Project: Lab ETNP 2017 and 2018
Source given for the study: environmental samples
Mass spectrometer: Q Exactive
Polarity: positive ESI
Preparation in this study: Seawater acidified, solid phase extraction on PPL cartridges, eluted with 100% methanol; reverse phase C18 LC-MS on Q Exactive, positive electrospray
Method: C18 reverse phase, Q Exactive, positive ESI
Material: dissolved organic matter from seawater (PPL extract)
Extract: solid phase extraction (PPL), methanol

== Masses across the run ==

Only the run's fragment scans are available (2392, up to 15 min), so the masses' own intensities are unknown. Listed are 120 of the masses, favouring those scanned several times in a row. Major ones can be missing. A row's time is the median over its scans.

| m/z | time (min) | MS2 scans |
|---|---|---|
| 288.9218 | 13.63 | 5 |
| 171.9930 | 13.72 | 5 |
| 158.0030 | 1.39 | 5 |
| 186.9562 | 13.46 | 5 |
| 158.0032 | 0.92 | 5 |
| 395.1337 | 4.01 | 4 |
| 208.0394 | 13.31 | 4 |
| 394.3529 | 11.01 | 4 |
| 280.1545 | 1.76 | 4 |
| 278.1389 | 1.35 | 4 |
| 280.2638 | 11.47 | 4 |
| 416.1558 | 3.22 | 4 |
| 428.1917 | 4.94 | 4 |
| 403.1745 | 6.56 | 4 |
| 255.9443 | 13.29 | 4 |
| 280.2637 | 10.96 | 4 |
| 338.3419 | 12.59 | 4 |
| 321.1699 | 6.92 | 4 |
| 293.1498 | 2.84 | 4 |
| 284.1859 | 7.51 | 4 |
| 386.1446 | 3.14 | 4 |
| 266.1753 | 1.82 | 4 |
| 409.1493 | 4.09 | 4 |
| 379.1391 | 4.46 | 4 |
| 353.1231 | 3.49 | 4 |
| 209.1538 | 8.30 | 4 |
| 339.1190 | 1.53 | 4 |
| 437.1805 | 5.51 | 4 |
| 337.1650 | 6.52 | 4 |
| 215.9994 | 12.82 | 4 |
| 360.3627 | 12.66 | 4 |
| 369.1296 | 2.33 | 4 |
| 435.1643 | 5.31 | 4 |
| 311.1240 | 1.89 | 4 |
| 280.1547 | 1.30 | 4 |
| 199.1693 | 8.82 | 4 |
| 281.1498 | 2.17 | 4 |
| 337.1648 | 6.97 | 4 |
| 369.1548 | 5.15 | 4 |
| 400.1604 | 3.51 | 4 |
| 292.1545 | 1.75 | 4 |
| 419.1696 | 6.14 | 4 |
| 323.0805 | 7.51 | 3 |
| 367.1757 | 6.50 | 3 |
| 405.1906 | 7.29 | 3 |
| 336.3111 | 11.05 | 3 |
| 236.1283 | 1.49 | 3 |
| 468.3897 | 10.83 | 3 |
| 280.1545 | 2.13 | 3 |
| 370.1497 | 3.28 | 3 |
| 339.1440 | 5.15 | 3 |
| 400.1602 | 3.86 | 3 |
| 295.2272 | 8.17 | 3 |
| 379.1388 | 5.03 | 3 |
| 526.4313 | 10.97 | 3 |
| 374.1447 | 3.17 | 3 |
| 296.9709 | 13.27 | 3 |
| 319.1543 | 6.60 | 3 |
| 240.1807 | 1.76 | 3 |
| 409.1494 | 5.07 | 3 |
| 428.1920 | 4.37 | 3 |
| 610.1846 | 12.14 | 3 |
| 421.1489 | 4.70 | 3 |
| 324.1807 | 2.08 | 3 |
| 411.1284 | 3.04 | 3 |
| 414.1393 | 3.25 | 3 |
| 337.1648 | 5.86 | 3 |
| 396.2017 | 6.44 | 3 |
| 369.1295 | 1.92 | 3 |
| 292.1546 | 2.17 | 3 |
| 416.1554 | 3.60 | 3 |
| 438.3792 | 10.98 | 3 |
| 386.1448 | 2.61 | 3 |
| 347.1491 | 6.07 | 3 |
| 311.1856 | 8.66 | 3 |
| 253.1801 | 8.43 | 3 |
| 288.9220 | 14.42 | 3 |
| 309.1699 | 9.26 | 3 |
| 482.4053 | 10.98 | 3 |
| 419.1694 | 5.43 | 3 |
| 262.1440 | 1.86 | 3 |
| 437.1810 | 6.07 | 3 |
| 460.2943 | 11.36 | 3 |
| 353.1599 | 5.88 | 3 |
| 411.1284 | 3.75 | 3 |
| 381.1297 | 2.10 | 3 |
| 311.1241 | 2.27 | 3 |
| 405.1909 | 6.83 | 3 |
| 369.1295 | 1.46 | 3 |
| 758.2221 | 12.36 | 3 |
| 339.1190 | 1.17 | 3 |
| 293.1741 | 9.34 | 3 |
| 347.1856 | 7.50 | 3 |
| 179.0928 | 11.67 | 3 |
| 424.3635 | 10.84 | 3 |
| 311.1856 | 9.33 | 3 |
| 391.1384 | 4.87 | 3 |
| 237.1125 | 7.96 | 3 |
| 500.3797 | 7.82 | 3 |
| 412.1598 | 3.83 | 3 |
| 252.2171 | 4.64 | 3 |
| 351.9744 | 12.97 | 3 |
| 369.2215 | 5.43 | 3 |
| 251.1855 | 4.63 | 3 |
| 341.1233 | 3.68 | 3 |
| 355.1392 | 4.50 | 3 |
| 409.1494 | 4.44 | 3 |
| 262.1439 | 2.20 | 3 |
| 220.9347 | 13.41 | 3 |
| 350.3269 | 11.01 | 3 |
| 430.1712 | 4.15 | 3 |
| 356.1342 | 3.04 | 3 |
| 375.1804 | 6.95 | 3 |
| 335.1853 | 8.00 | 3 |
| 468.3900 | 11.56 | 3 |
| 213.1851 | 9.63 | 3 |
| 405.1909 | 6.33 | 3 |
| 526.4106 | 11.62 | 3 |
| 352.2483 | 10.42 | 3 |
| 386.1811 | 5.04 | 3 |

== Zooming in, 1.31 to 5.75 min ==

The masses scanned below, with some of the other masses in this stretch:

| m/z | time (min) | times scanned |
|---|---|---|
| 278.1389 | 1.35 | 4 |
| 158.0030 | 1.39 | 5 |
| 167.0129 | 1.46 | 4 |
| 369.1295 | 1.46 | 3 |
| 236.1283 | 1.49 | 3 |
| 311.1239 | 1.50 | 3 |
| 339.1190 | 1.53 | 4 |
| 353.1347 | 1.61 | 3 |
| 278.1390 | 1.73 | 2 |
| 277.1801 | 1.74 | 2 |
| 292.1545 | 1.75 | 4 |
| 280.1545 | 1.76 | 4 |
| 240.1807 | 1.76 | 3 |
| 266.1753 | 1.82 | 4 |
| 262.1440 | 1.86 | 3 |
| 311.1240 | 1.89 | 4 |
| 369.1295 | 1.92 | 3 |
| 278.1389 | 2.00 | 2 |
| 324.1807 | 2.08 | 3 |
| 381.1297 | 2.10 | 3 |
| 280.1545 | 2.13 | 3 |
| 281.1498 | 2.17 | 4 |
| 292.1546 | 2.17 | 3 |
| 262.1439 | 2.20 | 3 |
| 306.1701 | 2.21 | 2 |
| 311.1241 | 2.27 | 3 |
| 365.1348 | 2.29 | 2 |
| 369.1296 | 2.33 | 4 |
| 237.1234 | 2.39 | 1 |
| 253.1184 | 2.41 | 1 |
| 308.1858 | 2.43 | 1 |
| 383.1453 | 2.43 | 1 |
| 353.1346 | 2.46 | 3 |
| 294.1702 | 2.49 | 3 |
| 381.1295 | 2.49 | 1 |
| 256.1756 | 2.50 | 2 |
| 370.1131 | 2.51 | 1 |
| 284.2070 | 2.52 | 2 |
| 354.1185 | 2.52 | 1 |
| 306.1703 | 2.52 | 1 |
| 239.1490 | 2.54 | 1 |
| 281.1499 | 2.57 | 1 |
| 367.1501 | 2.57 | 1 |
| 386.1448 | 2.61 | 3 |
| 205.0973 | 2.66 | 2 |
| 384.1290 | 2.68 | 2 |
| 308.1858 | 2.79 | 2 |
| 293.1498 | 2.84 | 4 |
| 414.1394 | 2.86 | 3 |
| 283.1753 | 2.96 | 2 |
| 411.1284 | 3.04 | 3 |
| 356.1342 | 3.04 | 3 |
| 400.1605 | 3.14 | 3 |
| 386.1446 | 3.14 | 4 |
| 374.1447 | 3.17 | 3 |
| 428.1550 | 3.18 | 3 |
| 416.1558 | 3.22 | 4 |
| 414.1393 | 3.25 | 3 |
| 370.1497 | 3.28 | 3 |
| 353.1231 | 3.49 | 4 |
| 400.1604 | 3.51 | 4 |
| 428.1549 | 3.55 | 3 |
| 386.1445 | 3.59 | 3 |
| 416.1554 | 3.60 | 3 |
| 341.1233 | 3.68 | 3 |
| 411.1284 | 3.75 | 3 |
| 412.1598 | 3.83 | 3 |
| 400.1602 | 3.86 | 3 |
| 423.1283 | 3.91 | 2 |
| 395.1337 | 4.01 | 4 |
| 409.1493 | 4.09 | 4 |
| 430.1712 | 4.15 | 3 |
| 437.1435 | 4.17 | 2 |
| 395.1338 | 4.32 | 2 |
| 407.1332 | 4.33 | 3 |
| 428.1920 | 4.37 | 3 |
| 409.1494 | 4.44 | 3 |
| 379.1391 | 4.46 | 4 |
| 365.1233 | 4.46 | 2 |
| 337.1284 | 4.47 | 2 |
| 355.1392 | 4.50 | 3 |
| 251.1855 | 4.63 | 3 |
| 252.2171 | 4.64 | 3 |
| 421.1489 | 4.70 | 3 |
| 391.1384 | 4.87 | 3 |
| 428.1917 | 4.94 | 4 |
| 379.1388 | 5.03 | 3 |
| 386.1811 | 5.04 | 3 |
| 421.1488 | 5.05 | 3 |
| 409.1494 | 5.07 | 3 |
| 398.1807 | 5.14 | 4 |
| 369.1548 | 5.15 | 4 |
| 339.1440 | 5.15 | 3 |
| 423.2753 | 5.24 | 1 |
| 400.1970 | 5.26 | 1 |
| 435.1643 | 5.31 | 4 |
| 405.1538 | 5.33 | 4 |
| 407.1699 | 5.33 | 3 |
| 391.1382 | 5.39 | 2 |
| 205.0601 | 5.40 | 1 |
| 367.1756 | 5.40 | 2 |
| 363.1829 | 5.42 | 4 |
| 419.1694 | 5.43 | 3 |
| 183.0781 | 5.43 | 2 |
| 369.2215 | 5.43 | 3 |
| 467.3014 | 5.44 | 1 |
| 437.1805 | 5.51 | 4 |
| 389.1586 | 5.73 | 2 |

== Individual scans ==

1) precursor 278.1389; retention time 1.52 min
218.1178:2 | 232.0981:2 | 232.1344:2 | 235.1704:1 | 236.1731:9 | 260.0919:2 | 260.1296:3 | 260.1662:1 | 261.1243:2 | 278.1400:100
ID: Tentative composition C15H20NO4+.

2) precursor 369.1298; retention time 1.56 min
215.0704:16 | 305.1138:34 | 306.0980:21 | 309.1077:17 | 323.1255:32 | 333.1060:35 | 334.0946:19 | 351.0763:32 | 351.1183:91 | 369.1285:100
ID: Ion formula C16H21N2O8+; adduct and structure open. This scan alone may not settle the call. Confidence 0.92.
Assigned peaks:
- m/z 369.1285 C16H21N2O8+ precursor
- m/z 351.1183 C16H19N2O7+ (H2O lost)
- m/z 309.1077 C14H17N2O6+ (C2H4O2 lost)
- m/z 306.0980 C15H16NO6+ (CH5NO2 lost)
- m/z 305.1138 C15H17N2O5+ (CH2O2 + H2O lost)
- m/z 215.0704 C13H11O3+ (C3H10N2O5 lost)

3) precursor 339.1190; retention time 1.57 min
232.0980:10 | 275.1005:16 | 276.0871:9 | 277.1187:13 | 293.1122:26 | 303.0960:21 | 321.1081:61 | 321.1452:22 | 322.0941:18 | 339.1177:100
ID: C15H19N2O7+; most likely C15H18N2O7 as [M+H]+. No structure assigned. Confidence 0.86.
Assigned peaks:
- m/z 339.1177 C15H19N2O7+ precursor
- m/z 321.1081 C15H17N2O6+ (H2O lost)
- m/z 277.1187 C14H17N2O4+ (CH2O3 lost)
- m/z 276.0871 C14H14NO5+ (CH5NO2 lost)
- m/z 275.1005 C11H17NO7+•
- m/z 232.0980 C13H14NO3+ (C2H5NO4 lost)

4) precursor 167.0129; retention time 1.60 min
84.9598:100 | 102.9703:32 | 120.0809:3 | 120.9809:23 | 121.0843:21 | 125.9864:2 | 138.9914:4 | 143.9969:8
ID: Reads as inorganic or metal-containing ion. Confidence 0.80.

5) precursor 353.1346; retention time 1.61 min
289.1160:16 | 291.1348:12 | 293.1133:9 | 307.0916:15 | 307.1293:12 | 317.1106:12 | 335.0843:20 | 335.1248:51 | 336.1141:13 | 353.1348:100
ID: Tentative composition C16H21N2O7+. Confidence 0.85.
Assigned peaks:
- m/z 353.1348 C16H21N2O7+ precursor
- m/z 335.1248 C16H19N2O6+ (H2O lost)
- m/z 307.1293 C15H19N2O5+ (CH2O2 lost)
- m/z 293.1133 C14H17N2O5+ (C2H4O2 lost)
- m/z 291.1348 C15H19N2O4+ (CH2O3 lost)
- m/z 289.1160 C12H19NO7+•

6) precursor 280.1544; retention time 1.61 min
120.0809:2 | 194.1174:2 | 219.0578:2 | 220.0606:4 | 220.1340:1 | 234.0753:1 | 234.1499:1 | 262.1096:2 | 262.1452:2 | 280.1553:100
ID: Tentative composition C15H22NO4+.

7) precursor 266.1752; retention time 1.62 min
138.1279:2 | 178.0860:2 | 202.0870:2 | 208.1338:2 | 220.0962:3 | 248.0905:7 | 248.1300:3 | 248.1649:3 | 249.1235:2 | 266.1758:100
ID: Tentative composition C15H24NO3+. Confidence 0.75.
Assigned peaks:
- m/z 266.1758 C15H24NO3+ precursor
- m/z 248.1649 C15H22NO2+ (H2O lost)
- m/z 208.1338 C12H18NO2+ (C3H6O lost)
- m/z 178.0860 C10H12NO2+ (C5H12O lost)
- m/z 138.1279 C9H16N+ (C6H8O3 lost)

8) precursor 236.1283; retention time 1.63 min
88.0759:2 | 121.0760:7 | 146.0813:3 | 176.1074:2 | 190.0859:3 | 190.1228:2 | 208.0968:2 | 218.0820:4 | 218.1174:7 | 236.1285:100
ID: Tentative composition C13H18NO3+. Confidence 0.65.
Assigned peaks:
- m/z 236.1285 C13H18NO3+ precursor
- m/z 218.1174 C13H16NO2+ (H2O lost)
- m/z 208.0968 C11H14NO3+ (C2H4 lost)
- m/z 190.1228 C12H16NO+ (CH2O2 lost)
- m/z 190.0859 C11H12NO2+ (C2H6O lost)
- m/z 176.1074 C11H14NO+ (C2H4O2 lost)
- m/z 146.0813 C6H12NO3+ (C7H6 lost)
- m/z 88.0759 C4H10NO+ (C9H8O2 lost)

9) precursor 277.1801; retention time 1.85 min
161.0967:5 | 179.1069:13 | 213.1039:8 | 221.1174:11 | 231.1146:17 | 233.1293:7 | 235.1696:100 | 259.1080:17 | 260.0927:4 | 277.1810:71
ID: C17H25O3+; most likely C17H24O3 as [M+H]+. No structure assigned. Confidence 0.84.
Assigned peaks:
- m/z 277.1810 C17H25O3+ precursor
- m/z 235.1696 C15H23O2+ (C2H2O lost)
- m/z 221.1174 C13H17O3+ (C4H8 lost)
- m/z 179.1069 C11H15O2+ (C6H10O lost)
- m/z 161.0967 C11H13O+ (C6H12O2 lost)

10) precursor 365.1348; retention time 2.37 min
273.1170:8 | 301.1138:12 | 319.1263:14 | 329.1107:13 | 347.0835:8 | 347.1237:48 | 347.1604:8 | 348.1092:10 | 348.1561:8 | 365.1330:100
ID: Ion formula C17H21N2O7+; adduct and structure open. This scan alone may not settle the call.

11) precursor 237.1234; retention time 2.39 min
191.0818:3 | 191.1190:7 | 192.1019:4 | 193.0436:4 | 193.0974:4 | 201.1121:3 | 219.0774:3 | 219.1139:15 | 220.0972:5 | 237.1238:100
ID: Tentative composition C12H17N2O3+. Confidence 0.82.
Assigned peaks:
- m/z 237.1238 C12H17N2O3+ precursor
- m/z 220.0972 C12H14NO3+ (NH3 lost)
- m/z 219.1139 C12H15N2O2+ (H2O lost)
- m/z 193.0974 C10H13N2O2+ (C2H4O lost)
- m/z 192.1019 C11H14NO2+ (CH3NO lost)
- m/z 191.1190 C11H15N2O+ (CH2O2 lost)
- m/z 191.0818 C10H11N2O2+ (C2H6O lost)

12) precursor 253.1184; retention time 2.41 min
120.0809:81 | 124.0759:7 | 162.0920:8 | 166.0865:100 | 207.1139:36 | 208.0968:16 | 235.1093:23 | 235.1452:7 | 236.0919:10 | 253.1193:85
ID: Tentatively Ser-phe, NC(CO)C(=O)NC(Cc1ccccc1)C(=O)O or a related isomer (C12H16N2O4, [M+H]+). Confidence 0.50. Likely class: Carboxylic acids and derivatives.
Assigned peaks:
- m/z 253.1193 C12H17N2O4+ precursor
- m/z 236.0919 C12H14NO4+ (NH3 lost)
- m/z 208.0968 C11H14NO3+ (CH3NO lost)
- m/z 207.1139 C11H15N2O2+ (CH2O2 lost)
- m/z 166.0865 C9H12NO2+ (C3H5NO2 lost)
- m/z 162.0920 C10H12NO+ (C2H5NO3 lost)
- m/z 124.0759 C7H10NO+ (C5H7NO3 lost)
- m/z 120.0809 C8H10N+ (C4H7NO4 lost)

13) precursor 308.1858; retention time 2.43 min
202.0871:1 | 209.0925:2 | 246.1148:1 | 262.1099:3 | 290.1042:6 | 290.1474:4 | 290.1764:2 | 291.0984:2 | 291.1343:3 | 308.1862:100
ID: Tentative composition C17H26NO4+. This scan alone may not settle the call.

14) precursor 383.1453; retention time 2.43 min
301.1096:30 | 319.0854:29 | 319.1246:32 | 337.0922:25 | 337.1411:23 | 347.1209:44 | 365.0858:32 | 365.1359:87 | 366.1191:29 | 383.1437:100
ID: Tentative composition C17H23N2O8+.

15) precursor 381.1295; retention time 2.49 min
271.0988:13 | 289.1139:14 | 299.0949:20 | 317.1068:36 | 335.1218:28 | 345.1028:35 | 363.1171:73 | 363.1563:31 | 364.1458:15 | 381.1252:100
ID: Not annotated.

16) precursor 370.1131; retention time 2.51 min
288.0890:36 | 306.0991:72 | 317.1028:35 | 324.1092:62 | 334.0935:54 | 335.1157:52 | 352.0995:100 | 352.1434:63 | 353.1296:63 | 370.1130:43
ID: Tentative composition C16H20NO9+.

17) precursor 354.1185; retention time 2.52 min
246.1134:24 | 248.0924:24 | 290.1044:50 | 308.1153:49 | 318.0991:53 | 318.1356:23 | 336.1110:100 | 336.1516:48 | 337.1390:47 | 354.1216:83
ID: Tentative composition C16H20NO8+.

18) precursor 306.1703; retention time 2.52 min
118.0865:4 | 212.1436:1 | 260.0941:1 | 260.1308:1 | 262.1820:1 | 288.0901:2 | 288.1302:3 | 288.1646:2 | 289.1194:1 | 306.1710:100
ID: Tentative composition C17H24NO4+.

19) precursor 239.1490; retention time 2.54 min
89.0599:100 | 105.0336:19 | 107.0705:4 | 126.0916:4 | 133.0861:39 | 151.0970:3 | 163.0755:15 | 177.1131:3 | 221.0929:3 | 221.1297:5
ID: [M+H]+ of C10H22O6, probably pentaethylene glycol, OCCOCCOCCOCCOCCO. Confidence 0.82. Likely class: Organooxygen compounds.
Candidates for C10H22O6 [M+H]+, with the chance of each:
- 82% pentaethylene glycol, OCCOCCOCCOCCOCCO
- 18% not listed
Assigned peaks:
- m/z 133.0861 C6H13O3+ (piece *CCOCCOCCO)
- m/z 105.0336 C7H5O+
- m/z 89.0599 C4H9O2+ (piece *CCOCCO)

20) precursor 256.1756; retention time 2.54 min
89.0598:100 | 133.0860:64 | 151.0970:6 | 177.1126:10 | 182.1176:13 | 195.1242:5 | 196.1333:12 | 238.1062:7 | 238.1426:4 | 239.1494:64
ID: Elutes with scan 19, and together they fit one molecule, C10H22O6, as [M+H]+ there and [M+NH4]+ here. [M+NH4]+ of C10H22O6, probably pentaethylene glycol, OCCOCCOCCOCCOCCO. Confidence 0.89. Likely class: Organooxygen compounds.
Candidates for C10H22O6 [M+NH4]+, with the chance of each:
- 89% pentaethylene glycol, OCCOCCOCCOCCOCCO
- 11% not listed
Assigned peaks:
- m/z 239.1494 C10H23O6+ (NH3 lost)
- m/z 177.1126 C8H17O4+ (piece *CCOCCOCCOCCO)
- m/z 151.0970 C6H15O4+ (piece *OCCOCCOCCO)
- m/z 133.0860 C6H13O3+ (piece *CCOCCOCCO)
- m/z 89.0598 C4H9O2+ (piece *CCOCCO)

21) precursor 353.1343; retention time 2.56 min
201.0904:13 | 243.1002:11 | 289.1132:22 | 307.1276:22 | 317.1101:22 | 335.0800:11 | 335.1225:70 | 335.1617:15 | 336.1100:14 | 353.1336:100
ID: Tentative composition C16H21N2O7+.

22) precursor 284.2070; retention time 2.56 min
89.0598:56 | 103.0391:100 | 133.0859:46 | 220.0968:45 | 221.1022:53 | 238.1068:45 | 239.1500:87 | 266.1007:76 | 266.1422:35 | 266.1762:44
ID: C12H30NO6+; most likely C12H26O6 as [M+NH4]+. No structure assigned.

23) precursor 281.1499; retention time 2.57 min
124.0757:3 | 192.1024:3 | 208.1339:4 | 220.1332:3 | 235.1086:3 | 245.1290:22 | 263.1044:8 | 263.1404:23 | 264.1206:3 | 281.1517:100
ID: Losses from the precursor: H2O to 263.1404, 2 H2O to 245.1290, C2H6O to 235.1086. Fragments with one fitting formula: 124.0757 C7H10NO+.

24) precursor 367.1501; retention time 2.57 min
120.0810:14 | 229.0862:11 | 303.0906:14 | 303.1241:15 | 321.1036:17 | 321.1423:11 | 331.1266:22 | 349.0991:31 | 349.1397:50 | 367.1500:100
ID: Ion formula C17H23N2O7+; adduct and structure open. This scan alone may not settle the call. Confidence 0.92.
Assigned peaks:
- m/z 367.1500 C17H23N2O7+ precursor
- m/z 349.1397 C17H21N2O6+ (H2O lost)
- m/z 229.0862 C14H13O3+ (C3H10N2O4 lost)
- m/z 120.0810 C8H10N+

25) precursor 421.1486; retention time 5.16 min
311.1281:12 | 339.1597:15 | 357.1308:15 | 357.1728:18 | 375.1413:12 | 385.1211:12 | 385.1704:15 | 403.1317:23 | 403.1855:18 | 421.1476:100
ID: Tentative composition C21H25O9+. This scan alone may not settle the call. Confidence 0.86.
Assigned peaks:
- m/z 421.1476 C21H25O9+ precursor
- m/z 311.1281 C19H19O4+ (C2H6O5 lost)

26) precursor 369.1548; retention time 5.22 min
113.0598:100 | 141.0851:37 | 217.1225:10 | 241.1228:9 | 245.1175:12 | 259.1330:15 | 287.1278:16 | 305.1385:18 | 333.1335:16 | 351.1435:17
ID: Tentative composition C18H25O8+. Confidence 0.65.
Assigned peaks:
- m/z 351.1435 C18H23O7+ (H2O lost)
- m/z 333.1335 C18H21O6+ (2 H2O lost)
- m/z 305.1385 C17H21O5+ (CH2O2 + H2O lost)
- m/z 287.1278 C17H19O4+
- m/z 259.1330 C16H19O3+ (C2H6O5 lost)
- m/z 245.1175 C15H17O3+ (C3H8O5 lost)
- m/z 241.1228 C16H17O2+
- m/z 217.1225 C14H17O2+ (C4H8O6 lost)
- m/z 113.0598 C6H9O2+

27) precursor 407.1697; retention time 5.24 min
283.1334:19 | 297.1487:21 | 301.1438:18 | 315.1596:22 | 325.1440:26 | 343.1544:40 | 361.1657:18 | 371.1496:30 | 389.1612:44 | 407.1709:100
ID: C21H27O8+; most likely C21H26O8 as [M+H]+. No structure assigned. Confidence 0.86.
Assigned peaks:
- m/z 407.1709 C21H27O8+ precursor
- m/z 371.1496 C21H23O6+ (2 H2O lost)
- m/z 361.1657 C20H25O6+ (CH2O2 lost)
- m/z 343.1544 C20H23O5+ (CH2O2 + H2O lost)
- m/z 325.1440 C20H21O4+
- m/z 315.1596 C19H23O4+ (C2H4O4 lost)
- m/z 301.1438 C18H21O4+ (C3H6O4 lost)
- m/z 297.1487 C19H21O3+ (C2H6O5 lost)
- m/z 283.1334 C18H19O3+ (C3H8O5 lost)

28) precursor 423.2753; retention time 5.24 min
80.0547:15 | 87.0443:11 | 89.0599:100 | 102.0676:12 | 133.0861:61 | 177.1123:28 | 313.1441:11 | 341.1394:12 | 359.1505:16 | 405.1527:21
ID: Fragments with one fitting formula: 133.0861 C6H13O3+, 89.0599 C4H9O2+, 87.0443 C4H7O2+. Formula candidates: C24H39O6+ 0.10.

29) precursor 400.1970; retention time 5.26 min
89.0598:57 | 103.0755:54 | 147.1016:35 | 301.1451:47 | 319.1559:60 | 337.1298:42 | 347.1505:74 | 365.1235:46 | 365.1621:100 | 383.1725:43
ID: Ion formula C19H30NO8+; adduct and structure open.

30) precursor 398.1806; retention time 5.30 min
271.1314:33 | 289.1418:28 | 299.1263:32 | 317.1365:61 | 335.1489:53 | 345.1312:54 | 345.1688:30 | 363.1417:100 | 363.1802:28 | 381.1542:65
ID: Ion formula C19H28NO8+; adduct and structure open. This scan alone may not settle the call.

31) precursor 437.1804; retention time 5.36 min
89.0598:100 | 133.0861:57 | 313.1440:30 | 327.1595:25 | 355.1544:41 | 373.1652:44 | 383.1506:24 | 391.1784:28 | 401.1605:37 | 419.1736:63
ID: Tentative composition C22H29O9+. Confidence 0.82.
Assigned peaks:
- m/z 401.1605 C22H25O7+ (2 H2O lost)
- m/z 373.1652 C21H25O6+ (CH2O2 + H2O lost)
- m/z 355.1544 C21H23O5+
- m/z 327.1595 C20H23O4+ (C2H6O5 lost)
- m/z 313.1440 C19H21O4+ (C3H8O5 lost)
- m/z 133.0861 C6H13O3+
- m/z 89.0598 C4H9O2+

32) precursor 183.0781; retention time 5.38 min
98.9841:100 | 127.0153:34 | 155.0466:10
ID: Best structure, with high confidence: Triethyl phosphate, CCOP(=O)(OCC)OCC (C6H15O4P, [M+H]+). Confidence 0.98. Likely class: Organic phosphoric acids and derivatives.
Candidates for C6H15O4P [M+H]+, with the chance of each:
- 98% Triethyl phosphate, CCOP(=O)(OCC)OCC
- 2% not listed
Assigned peaks:
- m/z 155.0466 C4H12O4P+ (C2H4 lost)
- m/z 127.0153 C2H8O4P+ (C4H8 lost)
- m/z 98.9841 H4O4P+ (C6H12 lost)

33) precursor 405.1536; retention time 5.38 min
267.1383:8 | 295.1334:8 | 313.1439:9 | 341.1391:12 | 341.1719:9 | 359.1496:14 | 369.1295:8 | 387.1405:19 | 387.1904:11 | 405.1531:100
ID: Reads as calcium adduct ion (CaC15H29N2O8+). Confidence 0.69.

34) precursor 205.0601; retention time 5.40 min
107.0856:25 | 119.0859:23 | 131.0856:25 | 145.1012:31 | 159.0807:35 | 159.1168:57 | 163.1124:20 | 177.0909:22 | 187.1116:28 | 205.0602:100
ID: Appears at about the same time as scan 32, and together they fit one molecule, C6H15O4P, as [M+H]+ there and [M+Na]+ here. The ion is then C6H15NaO4P+.

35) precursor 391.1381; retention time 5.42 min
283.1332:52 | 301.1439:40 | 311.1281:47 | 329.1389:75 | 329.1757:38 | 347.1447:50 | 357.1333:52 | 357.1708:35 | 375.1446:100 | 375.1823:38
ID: Tentative composition C20H23O8+. This ion alone may not settle the call. Confidence 0.71.
Assigned peaks:
- m/z 329.1389 C19H21O5+ (CH2O3 lost)
- m/z 311.1281 C19H19O4+ (CH4O4 lost)
- m/z 301.1439 C18H21O4+ (C2H2O4 lost)
- m/z 283.1332 C18H19O3+ (C2H4O5 lost)

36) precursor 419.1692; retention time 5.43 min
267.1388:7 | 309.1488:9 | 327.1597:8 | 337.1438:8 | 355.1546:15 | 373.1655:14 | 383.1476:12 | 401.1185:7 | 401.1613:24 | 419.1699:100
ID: Ion formula C22H27O8+; adduct and structure open. Confidence 0.99.
Assigned peaks:
- m/z 419.1699 C22H27O8+ precursor
- m/z 373.1655 C21H25O6+ (CH2O2 lost)
- m/z 355.1546 C21H23O5+ (CH2O2 + H2O lost)
- m/z 337.1438 C21H21O4+
- m/z 327.1597 C20H23O4+ (C2H4O4 lost)
- m/z 309.1488 C20H21O3+ (C2H6O5 lost)
- m/z 267.1388 C18H19O2+ (C4H8O6 lost)

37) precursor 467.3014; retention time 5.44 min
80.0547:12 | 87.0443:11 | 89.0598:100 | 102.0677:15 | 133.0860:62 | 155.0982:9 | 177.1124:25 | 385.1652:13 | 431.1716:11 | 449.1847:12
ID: Fragments with one fitting formula: 133.0860 C6H13O3+, 89.0598 C4H9O2+, 87.0443 C4H7O2+. Formula candidates: C26H43O7+ 0.14.

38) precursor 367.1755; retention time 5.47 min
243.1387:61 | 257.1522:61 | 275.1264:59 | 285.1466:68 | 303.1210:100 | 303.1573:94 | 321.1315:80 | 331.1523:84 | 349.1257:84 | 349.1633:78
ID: Tentative composition C19H27O7+. This scan alone may not settle the call.

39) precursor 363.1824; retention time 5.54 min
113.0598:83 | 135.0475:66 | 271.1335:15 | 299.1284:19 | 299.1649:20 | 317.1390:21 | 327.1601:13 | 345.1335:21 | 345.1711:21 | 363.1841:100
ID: Losses from the precursor: H2O to 345.1711. Fragments with one fitting formula: 113.0598 C6H9O2+.

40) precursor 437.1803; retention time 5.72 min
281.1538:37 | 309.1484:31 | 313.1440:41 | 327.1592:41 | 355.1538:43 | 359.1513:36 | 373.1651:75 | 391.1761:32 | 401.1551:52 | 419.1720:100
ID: Losses from the precursor: CH2O2 to 391.1761, CH2O2 + H2O to 373.1651.

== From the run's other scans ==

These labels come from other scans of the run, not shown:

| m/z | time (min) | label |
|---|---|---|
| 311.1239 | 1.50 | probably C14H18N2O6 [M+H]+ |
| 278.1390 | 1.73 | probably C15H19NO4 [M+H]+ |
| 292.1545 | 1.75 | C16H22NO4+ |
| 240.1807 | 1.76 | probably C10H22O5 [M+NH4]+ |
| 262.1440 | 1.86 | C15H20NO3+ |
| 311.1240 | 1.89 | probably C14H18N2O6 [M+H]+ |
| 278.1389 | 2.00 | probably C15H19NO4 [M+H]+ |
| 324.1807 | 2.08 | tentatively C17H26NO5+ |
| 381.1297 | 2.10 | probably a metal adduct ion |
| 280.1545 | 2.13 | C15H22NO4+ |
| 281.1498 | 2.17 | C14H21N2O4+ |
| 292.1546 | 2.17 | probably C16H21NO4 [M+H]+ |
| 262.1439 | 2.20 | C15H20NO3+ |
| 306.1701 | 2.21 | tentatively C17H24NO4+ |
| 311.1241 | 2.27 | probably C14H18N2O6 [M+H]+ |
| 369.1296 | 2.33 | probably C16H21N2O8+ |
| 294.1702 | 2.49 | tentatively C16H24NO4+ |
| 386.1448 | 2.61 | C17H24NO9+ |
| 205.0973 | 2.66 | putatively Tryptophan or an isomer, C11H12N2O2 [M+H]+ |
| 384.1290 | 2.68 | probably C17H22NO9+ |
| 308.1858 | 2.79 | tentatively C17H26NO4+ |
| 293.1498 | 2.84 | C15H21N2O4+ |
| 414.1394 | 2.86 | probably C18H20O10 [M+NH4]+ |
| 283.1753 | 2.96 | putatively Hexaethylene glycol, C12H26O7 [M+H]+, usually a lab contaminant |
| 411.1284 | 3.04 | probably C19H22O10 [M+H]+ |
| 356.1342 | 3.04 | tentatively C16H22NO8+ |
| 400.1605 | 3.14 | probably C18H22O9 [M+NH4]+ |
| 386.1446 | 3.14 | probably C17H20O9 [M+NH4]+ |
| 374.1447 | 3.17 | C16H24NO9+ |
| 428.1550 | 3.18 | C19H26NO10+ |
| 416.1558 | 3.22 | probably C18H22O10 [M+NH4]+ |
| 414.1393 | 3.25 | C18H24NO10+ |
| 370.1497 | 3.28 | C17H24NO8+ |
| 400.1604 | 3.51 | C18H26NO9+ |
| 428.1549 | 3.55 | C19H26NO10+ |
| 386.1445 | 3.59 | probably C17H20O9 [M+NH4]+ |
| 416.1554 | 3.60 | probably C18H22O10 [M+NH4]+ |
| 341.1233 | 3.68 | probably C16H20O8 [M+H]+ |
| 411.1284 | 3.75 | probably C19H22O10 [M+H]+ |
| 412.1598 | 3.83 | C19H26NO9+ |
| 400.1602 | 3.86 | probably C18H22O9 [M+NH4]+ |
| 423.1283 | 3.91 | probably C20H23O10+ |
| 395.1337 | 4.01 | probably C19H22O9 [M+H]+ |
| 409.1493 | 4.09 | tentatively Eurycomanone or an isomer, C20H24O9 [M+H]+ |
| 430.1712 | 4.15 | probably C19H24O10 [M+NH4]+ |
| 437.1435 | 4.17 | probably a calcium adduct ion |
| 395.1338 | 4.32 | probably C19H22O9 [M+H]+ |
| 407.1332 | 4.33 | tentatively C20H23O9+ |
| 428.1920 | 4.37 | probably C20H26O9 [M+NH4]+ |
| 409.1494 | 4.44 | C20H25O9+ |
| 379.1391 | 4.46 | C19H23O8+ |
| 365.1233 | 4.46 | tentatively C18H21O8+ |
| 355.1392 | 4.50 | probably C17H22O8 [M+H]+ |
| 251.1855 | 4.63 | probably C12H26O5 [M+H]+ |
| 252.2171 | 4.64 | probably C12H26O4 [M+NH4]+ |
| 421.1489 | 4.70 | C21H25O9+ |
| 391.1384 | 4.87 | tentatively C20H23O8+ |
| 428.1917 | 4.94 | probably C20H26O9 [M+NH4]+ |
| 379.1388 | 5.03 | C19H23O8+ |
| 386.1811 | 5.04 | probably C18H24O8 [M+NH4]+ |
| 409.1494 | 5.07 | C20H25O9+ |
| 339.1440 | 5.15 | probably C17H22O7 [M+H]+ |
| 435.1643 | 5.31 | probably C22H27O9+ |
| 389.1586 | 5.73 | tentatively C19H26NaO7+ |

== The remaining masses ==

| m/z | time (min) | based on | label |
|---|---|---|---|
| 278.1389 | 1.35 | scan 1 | tentatively C15H20NO4+ |
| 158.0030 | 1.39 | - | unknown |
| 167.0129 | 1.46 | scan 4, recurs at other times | probably an inorganic or metal-containing ion (perhaps background, or a peak's tail) |
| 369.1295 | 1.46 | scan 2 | probably C16H21N2O8+ |
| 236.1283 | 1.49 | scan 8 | tentatively C13H18NO3+ |
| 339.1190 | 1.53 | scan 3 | probably C15H18N2O7 [M+H]+ |
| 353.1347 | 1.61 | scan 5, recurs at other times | tentatively C16H21N2O7+ (perhaps background, or a peak's tail) |
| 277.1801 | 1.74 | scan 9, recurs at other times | probably C17H24O3 [M+H]+ (perhaps background, or a peak's tail) |
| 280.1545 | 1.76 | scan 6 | tentatively C15H22NO4+ |
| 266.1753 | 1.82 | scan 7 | tentatively C15H24NO3+ |
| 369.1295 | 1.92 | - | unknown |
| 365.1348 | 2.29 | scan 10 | probably C17H21N2O7+ |
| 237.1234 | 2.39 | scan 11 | tentatively C12H17N2O3+ |
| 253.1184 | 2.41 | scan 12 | tentatively Ser-phe or an isomer, C12H16N2O4 [M+H]+ |
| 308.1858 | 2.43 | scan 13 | tentatively C17H26NO4+ |
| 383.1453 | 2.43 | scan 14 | tentatively C17H23N2O8+ |
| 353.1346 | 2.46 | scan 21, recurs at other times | tentatively C16H21N2O7+ (perhaps background, or a peak's tail) |
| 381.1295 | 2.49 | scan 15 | unknown |
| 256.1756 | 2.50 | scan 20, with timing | probably [M+NH4]+ of the molecule that gives 239.1490 (likely pentaethylene glycol), usually a lab contaminant |
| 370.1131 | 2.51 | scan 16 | tentatively C16H20NO9+ |
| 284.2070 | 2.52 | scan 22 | probably C12H26O6 [M+NH4]+, in a PEG-type series, so probably a contaminant |
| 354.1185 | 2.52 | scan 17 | tentatively C16H20NO8+ |
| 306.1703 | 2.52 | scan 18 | tentatively C17H24NO4+ |
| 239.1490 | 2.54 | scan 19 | likely pentaethylene glycol, C10H22O6 [M+H]+, usually a lab contaminant |
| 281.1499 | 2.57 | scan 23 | unknown |
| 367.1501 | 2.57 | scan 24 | probably C17H23N2O7+ |
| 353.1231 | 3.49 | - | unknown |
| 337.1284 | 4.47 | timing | probably [M+H-H2O]+ of the molecule that gives 355.1392 (C17H22O8) |
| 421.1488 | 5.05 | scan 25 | tentatively C21H25O9+ |
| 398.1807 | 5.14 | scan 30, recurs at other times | probably C19H28NO8+ (perhaps background, or a peak's tail) |
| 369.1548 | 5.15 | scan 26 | tentatively C18H25O8+ |
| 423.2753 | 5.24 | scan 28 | unknown |
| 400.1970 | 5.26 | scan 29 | probably C19H30NO8+ |
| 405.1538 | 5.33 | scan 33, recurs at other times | probably a calcium adduct ion (perhaps background, or a peak's tail) |
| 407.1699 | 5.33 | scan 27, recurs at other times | probably C21H26O8 [M+H]+ (perhaps background, or a peak's tail) |
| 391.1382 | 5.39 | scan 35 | tentatively C20H23O8+ |
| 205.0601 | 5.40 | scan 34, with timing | probably [M+Na]+ of the molecule that gives 183.0781 (Triethyl phosphate), usually a lab contaminant |
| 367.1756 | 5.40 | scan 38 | tentatively C19H27O7+ |
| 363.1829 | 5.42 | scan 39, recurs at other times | unknown (perhaps background, or a peak's tail) |
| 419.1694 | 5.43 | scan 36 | C22H27O8+ |
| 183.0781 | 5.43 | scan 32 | Triethyl phosphate, C6H15O4P [M+H]+, usually a lab contaminant |
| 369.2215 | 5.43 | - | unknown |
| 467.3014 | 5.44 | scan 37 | unknown |
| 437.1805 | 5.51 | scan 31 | tentatively C22H29O9+ |

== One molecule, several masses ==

- At 2.54 min, 2 masses probably come from one molecule, likely pentaethylene glycol (C10H22O6), usually a lab contaminant: 239.1490 [M+H]+ and 256.1756 [M+NH4]+.
- At 4.50 min, 2 masses probably come from one molecule, C17H22O8: 355.1392 [M+H]+ and 337.1284 [M+H-H2O]+.
- At 5.43 min, 2 masses probably come from one molecule, Triethyl phosphate (C6H15O4P), usually a lab contaminant: 183.0781 [M+H]+ and 205.0601 [M+Na]+.